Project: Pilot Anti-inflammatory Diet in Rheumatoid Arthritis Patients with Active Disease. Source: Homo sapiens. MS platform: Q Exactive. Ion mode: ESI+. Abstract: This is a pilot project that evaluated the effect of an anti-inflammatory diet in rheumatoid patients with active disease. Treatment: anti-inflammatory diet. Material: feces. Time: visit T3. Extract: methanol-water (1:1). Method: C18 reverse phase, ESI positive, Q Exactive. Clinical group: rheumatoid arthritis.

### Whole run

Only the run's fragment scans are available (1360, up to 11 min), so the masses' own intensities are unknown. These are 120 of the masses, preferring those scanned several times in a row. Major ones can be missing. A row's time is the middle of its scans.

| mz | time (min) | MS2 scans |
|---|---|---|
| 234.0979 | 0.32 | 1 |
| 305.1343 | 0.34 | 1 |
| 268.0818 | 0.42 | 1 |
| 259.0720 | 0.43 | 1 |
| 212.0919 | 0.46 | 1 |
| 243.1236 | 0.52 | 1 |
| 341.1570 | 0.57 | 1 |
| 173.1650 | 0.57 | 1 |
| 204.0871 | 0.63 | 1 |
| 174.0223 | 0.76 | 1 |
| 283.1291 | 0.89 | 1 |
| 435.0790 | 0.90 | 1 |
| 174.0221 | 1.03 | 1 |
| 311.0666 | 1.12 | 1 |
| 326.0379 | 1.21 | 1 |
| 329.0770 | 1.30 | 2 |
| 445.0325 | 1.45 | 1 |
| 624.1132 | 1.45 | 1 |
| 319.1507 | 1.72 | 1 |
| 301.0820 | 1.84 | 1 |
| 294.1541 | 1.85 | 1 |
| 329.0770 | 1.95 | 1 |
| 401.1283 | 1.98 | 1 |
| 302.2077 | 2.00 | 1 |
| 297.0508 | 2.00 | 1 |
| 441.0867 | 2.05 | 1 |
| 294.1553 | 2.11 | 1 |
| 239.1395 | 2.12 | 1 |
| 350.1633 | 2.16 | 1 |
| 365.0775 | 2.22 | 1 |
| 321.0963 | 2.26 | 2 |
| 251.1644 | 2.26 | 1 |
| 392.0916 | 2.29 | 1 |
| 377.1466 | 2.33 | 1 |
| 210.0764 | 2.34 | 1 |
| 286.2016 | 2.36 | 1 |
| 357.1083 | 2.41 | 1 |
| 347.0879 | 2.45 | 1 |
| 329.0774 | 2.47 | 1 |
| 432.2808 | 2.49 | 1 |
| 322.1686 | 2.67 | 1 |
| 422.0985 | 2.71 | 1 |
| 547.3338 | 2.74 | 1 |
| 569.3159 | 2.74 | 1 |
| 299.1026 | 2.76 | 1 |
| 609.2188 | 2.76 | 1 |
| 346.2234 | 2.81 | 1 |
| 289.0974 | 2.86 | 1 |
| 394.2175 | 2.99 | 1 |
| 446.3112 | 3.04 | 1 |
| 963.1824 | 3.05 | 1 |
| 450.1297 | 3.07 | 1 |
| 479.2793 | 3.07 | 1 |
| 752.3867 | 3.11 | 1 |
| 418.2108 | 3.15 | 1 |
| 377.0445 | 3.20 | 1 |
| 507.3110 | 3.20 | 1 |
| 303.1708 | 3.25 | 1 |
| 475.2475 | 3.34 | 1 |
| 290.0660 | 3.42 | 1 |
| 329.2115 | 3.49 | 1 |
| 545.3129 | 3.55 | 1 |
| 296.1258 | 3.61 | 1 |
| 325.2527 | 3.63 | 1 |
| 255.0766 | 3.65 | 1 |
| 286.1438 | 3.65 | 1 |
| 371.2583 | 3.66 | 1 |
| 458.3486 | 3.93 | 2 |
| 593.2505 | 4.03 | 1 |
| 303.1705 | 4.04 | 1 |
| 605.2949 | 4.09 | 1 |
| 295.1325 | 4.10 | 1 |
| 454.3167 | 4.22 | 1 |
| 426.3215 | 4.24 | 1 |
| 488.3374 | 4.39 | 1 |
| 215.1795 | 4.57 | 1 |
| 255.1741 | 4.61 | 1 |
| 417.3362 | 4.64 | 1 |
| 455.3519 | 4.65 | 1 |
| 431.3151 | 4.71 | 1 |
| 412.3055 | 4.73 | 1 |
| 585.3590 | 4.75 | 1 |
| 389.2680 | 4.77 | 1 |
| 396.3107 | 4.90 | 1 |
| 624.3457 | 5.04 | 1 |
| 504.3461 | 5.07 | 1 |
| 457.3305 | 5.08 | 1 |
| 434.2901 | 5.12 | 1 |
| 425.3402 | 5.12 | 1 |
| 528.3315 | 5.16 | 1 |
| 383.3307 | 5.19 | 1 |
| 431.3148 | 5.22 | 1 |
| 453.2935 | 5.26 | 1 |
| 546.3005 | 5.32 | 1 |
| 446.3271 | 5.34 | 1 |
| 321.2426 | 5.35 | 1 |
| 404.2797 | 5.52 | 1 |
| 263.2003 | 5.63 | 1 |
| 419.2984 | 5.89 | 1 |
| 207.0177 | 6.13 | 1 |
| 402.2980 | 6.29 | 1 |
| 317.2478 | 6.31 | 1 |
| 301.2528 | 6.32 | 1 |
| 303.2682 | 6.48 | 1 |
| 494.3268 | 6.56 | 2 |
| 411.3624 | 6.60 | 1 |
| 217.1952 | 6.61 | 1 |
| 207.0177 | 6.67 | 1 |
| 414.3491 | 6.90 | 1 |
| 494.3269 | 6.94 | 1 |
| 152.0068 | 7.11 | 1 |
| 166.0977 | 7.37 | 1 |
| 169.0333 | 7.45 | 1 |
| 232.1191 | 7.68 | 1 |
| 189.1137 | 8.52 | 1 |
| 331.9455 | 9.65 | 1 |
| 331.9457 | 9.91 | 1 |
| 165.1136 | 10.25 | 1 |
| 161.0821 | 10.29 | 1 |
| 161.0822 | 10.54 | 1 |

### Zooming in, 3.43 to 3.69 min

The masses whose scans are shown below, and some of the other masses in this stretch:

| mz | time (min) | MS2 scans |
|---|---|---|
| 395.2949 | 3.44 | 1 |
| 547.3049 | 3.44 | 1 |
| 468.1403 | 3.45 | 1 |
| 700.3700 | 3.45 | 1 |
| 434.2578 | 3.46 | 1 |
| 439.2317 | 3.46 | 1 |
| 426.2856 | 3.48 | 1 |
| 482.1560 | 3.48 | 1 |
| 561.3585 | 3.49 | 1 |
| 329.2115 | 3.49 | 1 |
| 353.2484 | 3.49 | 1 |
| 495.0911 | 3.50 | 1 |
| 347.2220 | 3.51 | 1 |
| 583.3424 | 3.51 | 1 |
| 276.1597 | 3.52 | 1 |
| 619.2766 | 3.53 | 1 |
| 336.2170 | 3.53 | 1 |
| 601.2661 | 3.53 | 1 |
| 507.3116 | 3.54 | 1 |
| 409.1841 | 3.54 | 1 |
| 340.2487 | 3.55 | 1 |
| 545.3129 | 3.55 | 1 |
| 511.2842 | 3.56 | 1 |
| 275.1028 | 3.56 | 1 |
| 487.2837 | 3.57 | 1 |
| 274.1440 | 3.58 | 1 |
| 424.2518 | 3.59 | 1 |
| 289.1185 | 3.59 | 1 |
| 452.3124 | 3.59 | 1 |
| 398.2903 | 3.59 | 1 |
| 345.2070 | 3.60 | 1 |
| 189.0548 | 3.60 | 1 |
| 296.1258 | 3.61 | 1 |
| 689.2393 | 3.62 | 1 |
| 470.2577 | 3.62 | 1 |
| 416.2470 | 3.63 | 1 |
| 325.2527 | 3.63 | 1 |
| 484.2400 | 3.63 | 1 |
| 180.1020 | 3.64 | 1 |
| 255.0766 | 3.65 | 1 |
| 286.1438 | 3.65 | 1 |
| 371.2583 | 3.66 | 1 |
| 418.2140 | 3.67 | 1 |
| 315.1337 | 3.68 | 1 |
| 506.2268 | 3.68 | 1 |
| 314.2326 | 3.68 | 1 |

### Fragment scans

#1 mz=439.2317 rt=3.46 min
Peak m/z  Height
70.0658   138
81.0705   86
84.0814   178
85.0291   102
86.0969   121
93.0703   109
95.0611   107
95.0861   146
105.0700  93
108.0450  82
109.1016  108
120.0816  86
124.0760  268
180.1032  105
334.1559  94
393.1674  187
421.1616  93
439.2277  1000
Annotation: Small ions: 124.0760 C7H10NO+, 120.0816 C8H10N+, 109.1016 C8H13+, 108.0450 C6H6NO+, 105.0700 C8H9+, 95.0861 C7H11+, 95.0611 C5H7N2+, 93.0703 C7H9+, 86.0969 C5H12N+, 85.0291 C4H5O2+, 84.0814 C5H10N+, 81.0705 C6H9+, 70.0658 C4H8N+. Commonly read as 120.0816 (phenylalanine immonium), 86.0969 (leucine or isoleucine immonium), 84.0814 (lysine or pipecolate immonium), though other structures fit.

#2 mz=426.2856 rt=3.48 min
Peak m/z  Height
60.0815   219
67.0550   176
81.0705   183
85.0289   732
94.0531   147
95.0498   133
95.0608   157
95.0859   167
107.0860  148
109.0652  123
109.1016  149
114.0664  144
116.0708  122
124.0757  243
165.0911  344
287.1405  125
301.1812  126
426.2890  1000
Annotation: acylcarnitine; CAR 16:3;O2; C23H39NO6; [M+H]+. Only the carbons, unsaturation and extra oxygens of the chain are known.
Peak formulas, by exact mass:
  426.2890 C23H40NO6+ (precursor)
  165.0911 C10H13O2+
  124.0757 C7H10NO+
  116.0708 C5H10NO2+
  109.1016 C8H13+
  109.0652 C7H9O+
  107.0860 C8H11+
  95.0859 C7H11+
  95.0498 C6H7O+
  85.0289 C4H5O2+
  81.0705 C6H9+
  67.0550 C5H7+
  60.0815 C3H10N+

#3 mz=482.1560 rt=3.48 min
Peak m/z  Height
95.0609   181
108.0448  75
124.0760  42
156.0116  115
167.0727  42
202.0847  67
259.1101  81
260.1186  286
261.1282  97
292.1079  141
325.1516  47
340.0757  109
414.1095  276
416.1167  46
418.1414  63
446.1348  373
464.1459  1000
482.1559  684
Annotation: Neutral losses: H2O to 464.1459, 2 H2O to 446.1348. Small ions: 108.0448 C6H6NO+, 95.0609 C5H7N2+.

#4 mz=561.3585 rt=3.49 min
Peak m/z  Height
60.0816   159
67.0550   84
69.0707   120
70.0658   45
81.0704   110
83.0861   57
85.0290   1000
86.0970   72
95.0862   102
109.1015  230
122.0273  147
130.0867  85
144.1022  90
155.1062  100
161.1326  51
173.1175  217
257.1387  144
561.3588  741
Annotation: Small ions: 173.1175 C9H17O3+, 161.1326 C12H17+, 144.1022 C7H14NO2+, 130.0867 C6H12NO2+, 109.1015 C8H13+, 95.0862 C7H11+, 86.0970 C5H12N+, 85.0290 C4H5O2+, 83.0861 C6H11+, 81.0704 C6H9+, 69.0707 C5H9+, 67.0550 C5H7+. Commonly read as 85.0290 (the acylcarnitine marker), though other structures fit.

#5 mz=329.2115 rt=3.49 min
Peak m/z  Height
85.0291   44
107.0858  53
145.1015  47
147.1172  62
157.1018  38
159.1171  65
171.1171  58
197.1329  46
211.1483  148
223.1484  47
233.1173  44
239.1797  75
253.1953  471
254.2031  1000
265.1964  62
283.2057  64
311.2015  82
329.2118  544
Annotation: Ion formula C21H29O3+; adduct and structure open. Class: Steroids and steroid derivatives.
Peak formulas, by exact mass:
  329.2118 C21H29O3+ (precursor)
  311.2015 C21H27O2+
  283.2057 C20H27O+
  265.1964 C20H25+
  254.2031 C19H26+•
  253.1953 C19H25+
  239.1797 C18H23+
  233.1173 C14H17O3+
  223.1484 C17H19+
  211.1483 C16H19+
  197.1329 C15H17+
  171.1171 C13H15+
  159.1171 C12H15+
  147.1172 C11H15+
  145.1015 C11H13+
  107.0858 C8H11+
  85.0291 C4H5O2+

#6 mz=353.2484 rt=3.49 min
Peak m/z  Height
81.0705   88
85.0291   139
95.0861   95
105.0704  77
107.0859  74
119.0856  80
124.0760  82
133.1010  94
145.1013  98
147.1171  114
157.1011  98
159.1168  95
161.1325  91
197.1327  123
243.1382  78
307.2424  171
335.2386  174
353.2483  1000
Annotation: Ion formula C24H33O2+; adduct and structure open. Class: Steroids and steroid derivatives.
Peak formulas, by exact mass:
  353.2483 C24H33O2+ (precursor)
  335.2386 C24H31O+
  307.2424 C23H31+
  243.1382 C16H19O2+
  197.1327 C15H17+
  161.1325 C12H17+
  159.1168 C12H15+
  157.1011 C12H13+
  147.1171 C11H15+
  145.1013 C11H13+
  133.1010 C10H13+
  119.0856 C9H11+
  107.0859 C8H11+
  105.0704 C8H9+
  95.0861 C7H11+
  85.0291 C4H5O2+
  81.0705 C6H9+

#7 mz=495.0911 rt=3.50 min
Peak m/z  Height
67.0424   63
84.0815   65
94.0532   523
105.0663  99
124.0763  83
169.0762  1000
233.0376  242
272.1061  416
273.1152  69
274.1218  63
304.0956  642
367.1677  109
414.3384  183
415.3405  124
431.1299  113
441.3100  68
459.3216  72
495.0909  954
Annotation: Small ions: 124.0763 C7H10NO+, 105.0663 C3H9N2O2+, 84.0815 C5H10N+.

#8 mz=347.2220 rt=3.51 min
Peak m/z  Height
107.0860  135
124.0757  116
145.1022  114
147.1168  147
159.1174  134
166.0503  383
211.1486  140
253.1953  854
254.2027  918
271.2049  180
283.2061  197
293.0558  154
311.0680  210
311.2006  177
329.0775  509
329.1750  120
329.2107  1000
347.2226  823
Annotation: Ion formula C21H31O4+; adduct and structure open.
Peak formulas, by exact mass:
  347.2226 C21H31O4+ (precursor)
  329.2107 C21H29O3+
  311.2006 C21H27O2+
  283.2061 C20H27O+
  254.2027 C19H26+•
  253.1953 C19H25+
  211.1486 C16H19+
  159.1174 C12H15+
  147.1168 C11H15+
  145.1022 C11H13+
  107.0860 C8H11+

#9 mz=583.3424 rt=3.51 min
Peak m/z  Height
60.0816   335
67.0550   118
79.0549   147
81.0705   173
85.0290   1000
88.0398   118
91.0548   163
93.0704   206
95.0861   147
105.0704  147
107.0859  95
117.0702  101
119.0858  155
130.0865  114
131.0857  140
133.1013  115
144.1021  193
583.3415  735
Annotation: Small ions: 144.1021 C7H14NO2+, 133.1013 C10H13+, 131.0857 C10H11+, 130.0865 C6H12NO2+, 119.0858 C9H11+, 117.0702 C9H9+, 107.0859 C8H11+, 105.0704 C8H9+, 95.0861 C7H11+, 93.0704 C7H9+, 91.0548 C7H7+, 88.0398 C3H6NO2+, 85.0290 C4H5O2+, 81.0705 C6H9+, 79.0549 C6H7+, 67.0550 C5H7+. Commonly read as 91.0548 (benzyl or tropylium), 85.0290 (the acylcarnitine marker), though other structures fit.

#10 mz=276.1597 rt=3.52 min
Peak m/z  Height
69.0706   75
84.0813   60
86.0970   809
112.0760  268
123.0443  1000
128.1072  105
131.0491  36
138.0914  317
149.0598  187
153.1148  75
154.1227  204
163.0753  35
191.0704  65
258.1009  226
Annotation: Level 3: related to the [M+H]+ ion of Piperanine, O=C(C=CCCc1ccc2c(c1)OCO2)N1CCCCC1, with -C (-12.0000 Da). (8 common, 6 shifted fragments) Ion C16H22NO3+, neutral C16H21NO3. Treat the relationship as a lead only.
Peak formulas, by exact mass:
  191.0704 C11H11O3+
  163.0753 C10H11O2+
  154.1227 C9H16NO+
  149.0598 C9H9O2+
  138.0914 C8H12NO+
  131.0491 C9H7O+
  128.1072 C7H14NO+
  123.0443 C7H7O2+
  112.0760 C6H10NO+
  86.0970 C5H12N+
  84.0813 C5H10N+
  69.0706 C5H9+

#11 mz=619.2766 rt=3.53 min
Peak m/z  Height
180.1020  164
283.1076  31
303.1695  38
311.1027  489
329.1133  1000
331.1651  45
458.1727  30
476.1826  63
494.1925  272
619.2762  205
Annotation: Likely formula C33H38N4O8 ([M+H]+, ion C33H39N4O8+). Class: Tetrapyrroles and derivatives.
Peak formulas, by exact mass:
  619.2762 C33H39N4O8+ (precursor)
  494.1925 C26H28N3O7+
  476.1826 C26H26N3O6+
  331.1651 C18H23N2O4+
  329.1133 C17H17N2O5+
  311.1027 C17H15N2O4+
  180.1020 C10H14NO2+

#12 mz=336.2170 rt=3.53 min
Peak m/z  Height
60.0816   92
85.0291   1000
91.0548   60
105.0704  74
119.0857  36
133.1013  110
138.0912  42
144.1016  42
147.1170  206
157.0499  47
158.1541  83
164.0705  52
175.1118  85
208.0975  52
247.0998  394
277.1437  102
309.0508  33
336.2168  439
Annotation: Ion formula C19H30NO4+; adduct and structure open. Class: Fatty Acyls.
Peak formulas, by exact mass:
  336.2168 C19H30NO4+ (precursor)
  277.1437 C16H21O4+
  208.0975 C11H14NO3+
  175.1118 C12H15O+
  164.0705 C9H10NO2+
  158.1541 C9H20NO+
  157.0499 C7H9O4+
  147.1170 C11H15+
  144.1016 C7H14NO2+
  138.0912 C8H12NO+
  133.1013 C10H13+
  105.0704 C8H9+
  91.0548 C7H7+
  85.0291 C4H5O2+
  60.0816 C3H10N+

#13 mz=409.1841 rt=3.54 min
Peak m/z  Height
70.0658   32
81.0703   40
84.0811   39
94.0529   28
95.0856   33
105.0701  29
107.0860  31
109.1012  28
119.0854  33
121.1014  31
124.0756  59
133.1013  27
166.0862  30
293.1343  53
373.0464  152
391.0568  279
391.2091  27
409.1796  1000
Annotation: Small ions: 133.1013 C10H13+, 124.0756 C7H10NO+, 121.1014 C9H13+, 119.0854 C9H11+, 109.1012 C8H13+, 107.0860 C8H11+, 105.0701 C8H9+, 95.0856 C7H11+, 84.0811 C5H10N+, 81.0703 C6H9+, 70.0658 C4H8N+.

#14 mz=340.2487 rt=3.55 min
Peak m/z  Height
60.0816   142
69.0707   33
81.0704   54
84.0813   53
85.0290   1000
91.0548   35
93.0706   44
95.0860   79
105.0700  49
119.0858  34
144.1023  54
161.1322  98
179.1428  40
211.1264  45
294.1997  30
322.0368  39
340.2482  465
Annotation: Level 3: CAR 12:2 | C19H33NO4 | [M+H]+. Double-bond position and branching are not determined.
Peak formulas, by exact mass:
  340.2482 C19H34NO4+ (precursor)
  179.1428 C12H19O+
  161.1322 C12H17+
  144.1023 C7H14NO2+
  105.0700 C8H9+
  95.0860 C7H11+
  93.0706 C7H9+
  85.0290 C4H5O2+
  84.0813 C5H10N+
  81.0704 C6H9+
  60.0816 C3H10N+

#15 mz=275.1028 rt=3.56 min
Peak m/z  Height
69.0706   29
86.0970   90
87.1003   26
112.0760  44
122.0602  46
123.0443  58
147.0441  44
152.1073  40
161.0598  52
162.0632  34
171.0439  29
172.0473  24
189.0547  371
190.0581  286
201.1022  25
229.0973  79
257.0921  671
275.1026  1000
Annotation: Neutral losses: H2O to 257.0921, CH2O2 to 229.0973. Small ions: 123.0443 C7H7O2+, 122.0602 C7H8NO+, 112.0760 C6H10NO+, 86.0970 C5H12N+.

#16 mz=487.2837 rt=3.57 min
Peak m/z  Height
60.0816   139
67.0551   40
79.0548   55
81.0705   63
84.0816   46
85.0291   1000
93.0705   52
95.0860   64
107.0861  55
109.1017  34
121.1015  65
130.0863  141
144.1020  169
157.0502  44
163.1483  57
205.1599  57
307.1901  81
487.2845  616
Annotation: Tentative formulas, best first: C24H43N2O6S+, score 0.52. Assuming C24H43N2O6S+: assigned ions: 307.1901 C18H27O4+, 205.1599 C14H21O+, 163.1483 C12H19+, 157.0502 C7H9O4+, 144.1020 C7H14NO2+, 130.0863 C6H12NO2+, 121.1015 C9H13+, 107.0861 C8H11+, 95.0860 C7H11+, 93.0705 C7H9+, 85.0291 C4H5O2+, 84.0816 C5H10N+, 81.0705 C6H9+, 79.0548 C6H7+, 67.0551 C5H7+, 60.0816 C3H10N+.

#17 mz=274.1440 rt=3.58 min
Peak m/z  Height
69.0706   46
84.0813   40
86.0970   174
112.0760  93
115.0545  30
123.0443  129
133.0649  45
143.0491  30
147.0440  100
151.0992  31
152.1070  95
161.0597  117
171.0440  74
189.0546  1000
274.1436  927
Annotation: [M+H]+ of C16H19NO3; best candidate, uncertain: O=C(C=CC=Cc1ccc(O)c(O)c1)N1CCCCC1. Class: Piperidines.
Structure candidates for C16H19NO3 [M+H]+, most likely first:
  O=C(C=CC=Cc1ccc(O)c(O)c1)N1CCCCC1 (0.66)
  other (0.34)
Peak formulas, by exact mass:
  274.1436 C16H20NO3+ (precursor)
  189.0546 C11H9O3+
  171.0440 C11H7O2+
  161.0597 C10H9O2+
  152.1070 C9H14NO+
  147.0440 C9H7O2+
  133.0649 C9H9O+
  123.0443 C7H7O2+
  112.0760 C6H10NO+
  86.0970 C5H12N+
  84.0813 C5H10N+
  69.0706 C5H9+

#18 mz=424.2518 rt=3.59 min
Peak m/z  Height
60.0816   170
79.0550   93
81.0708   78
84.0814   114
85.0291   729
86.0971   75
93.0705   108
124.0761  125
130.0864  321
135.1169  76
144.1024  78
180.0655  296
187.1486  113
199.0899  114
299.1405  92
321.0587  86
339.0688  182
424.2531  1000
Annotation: Tentative formulas, best first: C23H38NO4S+, score 0.81. If right, neutral C23H37NO4S, [M+H]+. Assuming C23H38NO4S+: peaks explained: 187.1486 C14H19+, 180.0655 C9H10NO3+, 144.1024 C7H14NO2+, 135.1169 C10H15+, 130.0864 C6H12NO2+, 124.0761 C7H10NO+, 93.0705 C7H9+, 86.0971 C5H12N+, 85.0291 C4H5O2+, 84.0814 C5H10N+, 81.0708 C6H9+, 79.0550 C6H7+, 60.0816 C3H10N+.

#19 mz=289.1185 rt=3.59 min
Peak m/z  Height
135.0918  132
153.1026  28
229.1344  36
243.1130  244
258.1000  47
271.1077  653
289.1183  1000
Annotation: Likely formula C15H16N2O4 ([M+H]+, ion C15H17N2O4+). Class: Organooxygen compounds.
Peak formulas, by exact mass:
  289.1183 C15H17N2O4+ (precursor)
  271.1077 C15H15N2O3+
  243.1130 C14H15N2O2+
  153.1026 C8H13N2O+
  135.0918 C8H11N2+

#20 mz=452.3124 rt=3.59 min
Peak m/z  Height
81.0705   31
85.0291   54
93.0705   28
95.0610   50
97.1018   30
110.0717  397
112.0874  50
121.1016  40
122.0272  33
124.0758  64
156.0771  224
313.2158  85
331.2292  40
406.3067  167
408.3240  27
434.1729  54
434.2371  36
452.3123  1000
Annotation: Likely formula C24H41N3O5 ([M+H]+, ion C24H42N3O5+).
Structure candidates for C24H41N3O5 [M+H]+, most likely first:
  O=C(O)CCCCCCCCCCCCCCCCC(=O)NC(Cc1cnc[nH]1)C(=O)O (in silico) (0.11)
  other (0.89)
Peak formulas, by exact mass:
  452.3123 C24H42N3O5+ (precursor)
  408.3240 C23H42N3O3+
  406.3067 C23H40N3O3+
  313.2158 C21H29O2+
  156.0771 C6H10N3O2+
  124.0758 C7H10NO+
  121.1016 C9H13+
  112.0874 C5H10N3+
  110.0717 C5H8N3+
  97.1018 C7H13+
  95.0610 C5H7N2+
  93.0705 C7H9+
  85.0291 C4H5O2+
  81.0705 C6H9+

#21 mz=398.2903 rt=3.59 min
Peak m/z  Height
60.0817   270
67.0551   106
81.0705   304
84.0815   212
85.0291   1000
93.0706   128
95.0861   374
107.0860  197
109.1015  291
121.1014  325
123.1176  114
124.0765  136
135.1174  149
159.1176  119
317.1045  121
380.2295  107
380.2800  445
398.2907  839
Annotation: [M+H]+ of CAR 15:2;O, C22H39NO5 (rule-based lipid annotation). The places of the oxygens and of any double bond are not determined.
Peak formulas, by exact mass:
  398.2907 C22H40NO5+ (precursor)
  380.2800 C22H38NO4+
  159.1176 C12H15+
  135.1174 C10H15+
  124.0765 C7H10NO+
  123.1176 C9H15+
  121.1014 C9H13+
  109.1015 C8H13+
  107.0860 C8H11+
  95.0861 C7H11+
  93.0706 C7H9+
  85.0291 C4H5O2+
  84.0815 C5H10N+
  81.0705 C6H9+
  67.0551 C5H7+
  60.0817 C3H10N+

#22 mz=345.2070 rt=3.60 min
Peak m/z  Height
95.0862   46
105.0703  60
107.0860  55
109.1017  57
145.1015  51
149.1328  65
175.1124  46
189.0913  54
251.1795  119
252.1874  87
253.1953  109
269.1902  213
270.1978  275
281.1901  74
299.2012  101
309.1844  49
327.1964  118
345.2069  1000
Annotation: Ion formula C21H29O4+; adduct and structure open.
Peak formulas, by exact mass:
  345.2069 C21H29O4+ (precursor)
  327.1964 C21H27O3+
  309.1844 C21H25O2+
  299.2012 C20H27O2+
  281.1901 C20H25O+
  270.1978 C19H26O+•
  269.1902 C19H25O+
  253.1953 C19H25+
  252.1874 C19H24+•
  251.1795 C19H23+
  189.0913 C12H13O2+
  175.1124 C12H15O+
  149.1328 C11H17+
  145.1015 C11H13+
  109.1017 C8H13+
  107.0860 C8H11+
  105.0703 C8H9+
  95.0862 C7H11+

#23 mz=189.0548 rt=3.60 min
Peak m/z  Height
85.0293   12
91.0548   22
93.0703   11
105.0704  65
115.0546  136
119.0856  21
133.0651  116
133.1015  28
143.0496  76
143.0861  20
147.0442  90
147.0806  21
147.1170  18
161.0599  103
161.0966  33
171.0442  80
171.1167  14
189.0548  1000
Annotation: Ion formula C11H9O3+; adduct and structure open.
Peak formulas, by exact mass:
  189.0548 C11H9O3+ (precursor)
  171.0442 C11H7O2+
  161.0599 C10H9O2+
  147.0442 C9H7O2+
  143.0496 C10H7O+
  133.0651 C9H9O+
  115.0546 C9H7+
  105.0704 C8H9+
  91.0548 C7H7+
  85.0293 C4H5O2+

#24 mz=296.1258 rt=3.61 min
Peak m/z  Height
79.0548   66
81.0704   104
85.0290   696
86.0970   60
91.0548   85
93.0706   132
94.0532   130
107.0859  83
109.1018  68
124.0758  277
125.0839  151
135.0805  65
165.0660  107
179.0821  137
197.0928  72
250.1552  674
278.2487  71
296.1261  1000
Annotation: Appears at about the same time as scan 17, and the two masses fit one molecule, C16H19NO3, as [M+H]+ there and [M+Na]+ here. [M+Na]+ of C16H19NO3; best candidate, uncertain: O=C(C=CC=Cc1ccc(O)c(O)c1)N1CCCCC1. Another ion of the same compound would help confirm this.
Peak formulas, by exact mass:
  296.1261 C16H19NNaO3+ (precursor)
  135.0805 C9H11O+
  124.0758 C7H10NO+
  109.1018 C8H13+
  107.0859 C8H11+
  93.0706 C7H9+
  91.0548 C7H7+
  86.0970 C5H12N+
  85.0290 C4H5O2+
  81.0704 C6H9+
  79.0548 C6H7+

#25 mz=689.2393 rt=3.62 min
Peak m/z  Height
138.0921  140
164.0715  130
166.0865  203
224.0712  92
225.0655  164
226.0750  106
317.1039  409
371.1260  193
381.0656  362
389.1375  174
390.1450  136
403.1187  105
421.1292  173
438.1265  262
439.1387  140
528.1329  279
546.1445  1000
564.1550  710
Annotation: Small ions: 138.0921 C8H12NO+.

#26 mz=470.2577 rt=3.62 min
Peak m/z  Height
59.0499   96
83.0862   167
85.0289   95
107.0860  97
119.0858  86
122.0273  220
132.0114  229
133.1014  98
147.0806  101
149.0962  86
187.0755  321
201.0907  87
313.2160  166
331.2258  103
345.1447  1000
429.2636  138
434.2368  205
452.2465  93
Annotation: Neutral losses: 2 H2O to 434.2368. Small ions: 149.0962 C10H13O+, 133.1014 C10H13+, 119.0858 C9H11+, 107.0860 C8H11+, 85.0289 C4H5O2+, 83.0862 C6H11+, 59.0499 C3H7O+.

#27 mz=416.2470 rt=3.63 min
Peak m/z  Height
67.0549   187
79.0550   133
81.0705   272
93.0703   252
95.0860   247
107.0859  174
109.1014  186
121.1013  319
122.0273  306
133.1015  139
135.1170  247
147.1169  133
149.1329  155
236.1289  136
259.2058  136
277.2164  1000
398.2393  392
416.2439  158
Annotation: Likely formula C21H37NO5S ([M+H]+, ion C21H38NO5S+).
Peak formulas, by exact mass:
  416.2439 C21H38NO5S+ (precursor)
  277.2164 C18H29O2+
  259.2058 C18H27O+
  236.1289 C13H18NO3+
  149.1329 C11H17+
  147.1169 C11H15+
  135.1170 C10H15+
  133.1015 C10H13+
  122.0273 C3H8NO2S+
  121.1013 C9H13+
  109.1014 C8H13+
  107.0859 C8H11+
  95.0860 C7H11+
  93.0703 C7H9+
  81.0705 C6H9+
  79.0550 C6H7+
  67.0549 C5H7+

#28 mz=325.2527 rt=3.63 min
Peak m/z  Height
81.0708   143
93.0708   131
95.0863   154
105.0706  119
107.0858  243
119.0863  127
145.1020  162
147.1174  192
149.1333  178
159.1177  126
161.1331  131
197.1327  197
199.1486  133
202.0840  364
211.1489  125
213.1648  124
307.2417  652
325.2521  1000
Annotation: Neutral losses: H2O to 307.2417. Small ions: 161.1331 C12H17+, 159.1177 C12H15+, 149.1333 C11H17+, 147.1174 C11H15+, 145.1020 C11H13+, 119.0863 C9H11+, 107.0858 C8H11+, 105.0706 C8H9+, 95.0863 C7H11+.

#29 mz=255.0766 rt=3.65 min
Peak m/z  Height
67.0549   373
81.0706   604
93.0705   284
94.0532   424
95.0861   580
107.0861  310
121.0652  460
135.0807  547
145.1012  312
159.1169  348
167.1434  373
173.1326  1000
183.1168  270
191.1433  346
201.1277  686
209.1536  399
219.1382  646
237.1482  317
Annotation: Tentative composition C14H11N2O3+. Another ion of the same compound would help confirm this.

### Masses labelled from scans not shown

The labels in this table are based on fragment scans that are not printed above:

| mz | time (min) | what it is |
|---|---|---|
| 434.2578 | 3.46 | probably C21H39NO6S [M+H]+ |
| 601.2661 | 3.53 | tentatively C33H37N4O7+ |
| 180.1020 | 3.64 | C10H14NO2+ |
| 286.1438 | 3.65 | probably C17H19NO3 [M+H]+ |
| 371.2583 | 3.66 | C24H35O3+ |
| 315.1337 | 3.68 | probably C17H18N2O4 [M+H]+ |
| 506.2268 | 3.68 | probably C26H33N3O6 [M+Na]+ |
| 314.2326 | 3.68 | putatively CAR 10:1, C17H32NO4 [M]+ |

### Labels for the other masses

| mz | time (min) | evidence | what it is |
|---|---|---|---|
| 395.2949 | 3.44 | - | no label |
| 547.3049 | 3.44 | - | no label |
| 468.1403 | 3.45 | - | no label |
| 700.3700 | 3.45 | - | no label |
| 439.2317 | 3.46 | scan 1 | no label |
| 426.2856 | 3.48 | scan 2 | CAR 16:3;O2, C23H39NO6 [M+H]+ |
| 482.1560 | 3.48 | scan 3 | no label |
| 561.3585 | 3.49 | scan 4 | no label |
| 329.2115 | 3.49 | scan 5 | C21H29O3+ |
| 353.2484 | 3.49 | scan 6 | C24H33O2+ |
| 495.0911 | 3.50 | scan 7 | no label |
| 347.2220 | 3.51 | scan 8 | C21H31O4+ |
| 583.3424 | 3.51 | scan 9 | no label |
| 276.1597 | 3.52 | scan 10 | probably C16H21NO3 [M+H]+ |
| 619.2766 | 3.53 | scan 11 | probably C33H38N4O8 [M+H]+ |
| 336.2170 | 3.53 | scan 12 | C19H30NO4+ |
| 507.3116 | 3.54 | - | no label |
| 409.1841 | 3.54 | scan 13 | no label |
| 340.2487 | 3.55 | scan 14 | CAR 12:2, C19H33NO4 [M+H]+ |
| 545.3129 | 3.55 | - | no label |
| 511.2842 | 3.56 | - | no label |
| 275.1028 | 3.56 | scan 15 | no label |
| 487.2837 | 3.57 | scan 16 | no label |
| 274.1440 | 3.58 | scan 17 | tentatively O=C(C=CC=Cc1ccc(O)c(O)c1)N1CCCCC1, C16H19NO3 [M+H]+ |
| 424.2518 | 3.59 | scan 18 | no label |
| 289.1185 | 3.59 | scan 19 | probably C15H16N2O4 [M+H]+ |
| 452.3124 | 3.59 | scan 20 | probably C24H41N3O5 [M+H]+ |
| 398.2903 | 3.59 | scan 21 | CAR 15:2;O, C22H39NO5 [M+H]+ |
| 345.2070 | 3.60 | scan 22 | C21H29O4+ |
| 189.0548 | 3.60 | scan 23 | C11H9O3+ |
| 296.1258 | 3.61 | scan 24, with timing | probably [M+Na]+ of the molecule that gives 274.1440 (tentatively O=C(C=CC=Cc1ccc(O)c(O)c1)N1CCCCC1) |
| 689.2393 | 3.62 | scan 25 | no label |
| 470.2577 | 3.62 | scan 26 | no label |
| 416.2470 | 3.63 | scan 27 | probably C21H37NO5S [M+H]+ |
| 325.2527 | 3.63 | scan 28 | no label |
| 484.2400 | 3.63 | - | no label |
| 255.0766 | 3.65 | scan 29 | tentatively C14H11N2O3+ |
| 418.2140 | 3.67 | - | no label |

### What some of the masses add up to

- At 3.58 min, 2 masses probably come from one molecule, tentatively O=C(C=CC=Cc1ccc(O)c(O)c1)N1CCCCC1 (C16H19NO3): 274.1440 [M+H]+ and 296.1258 [M+Na]+.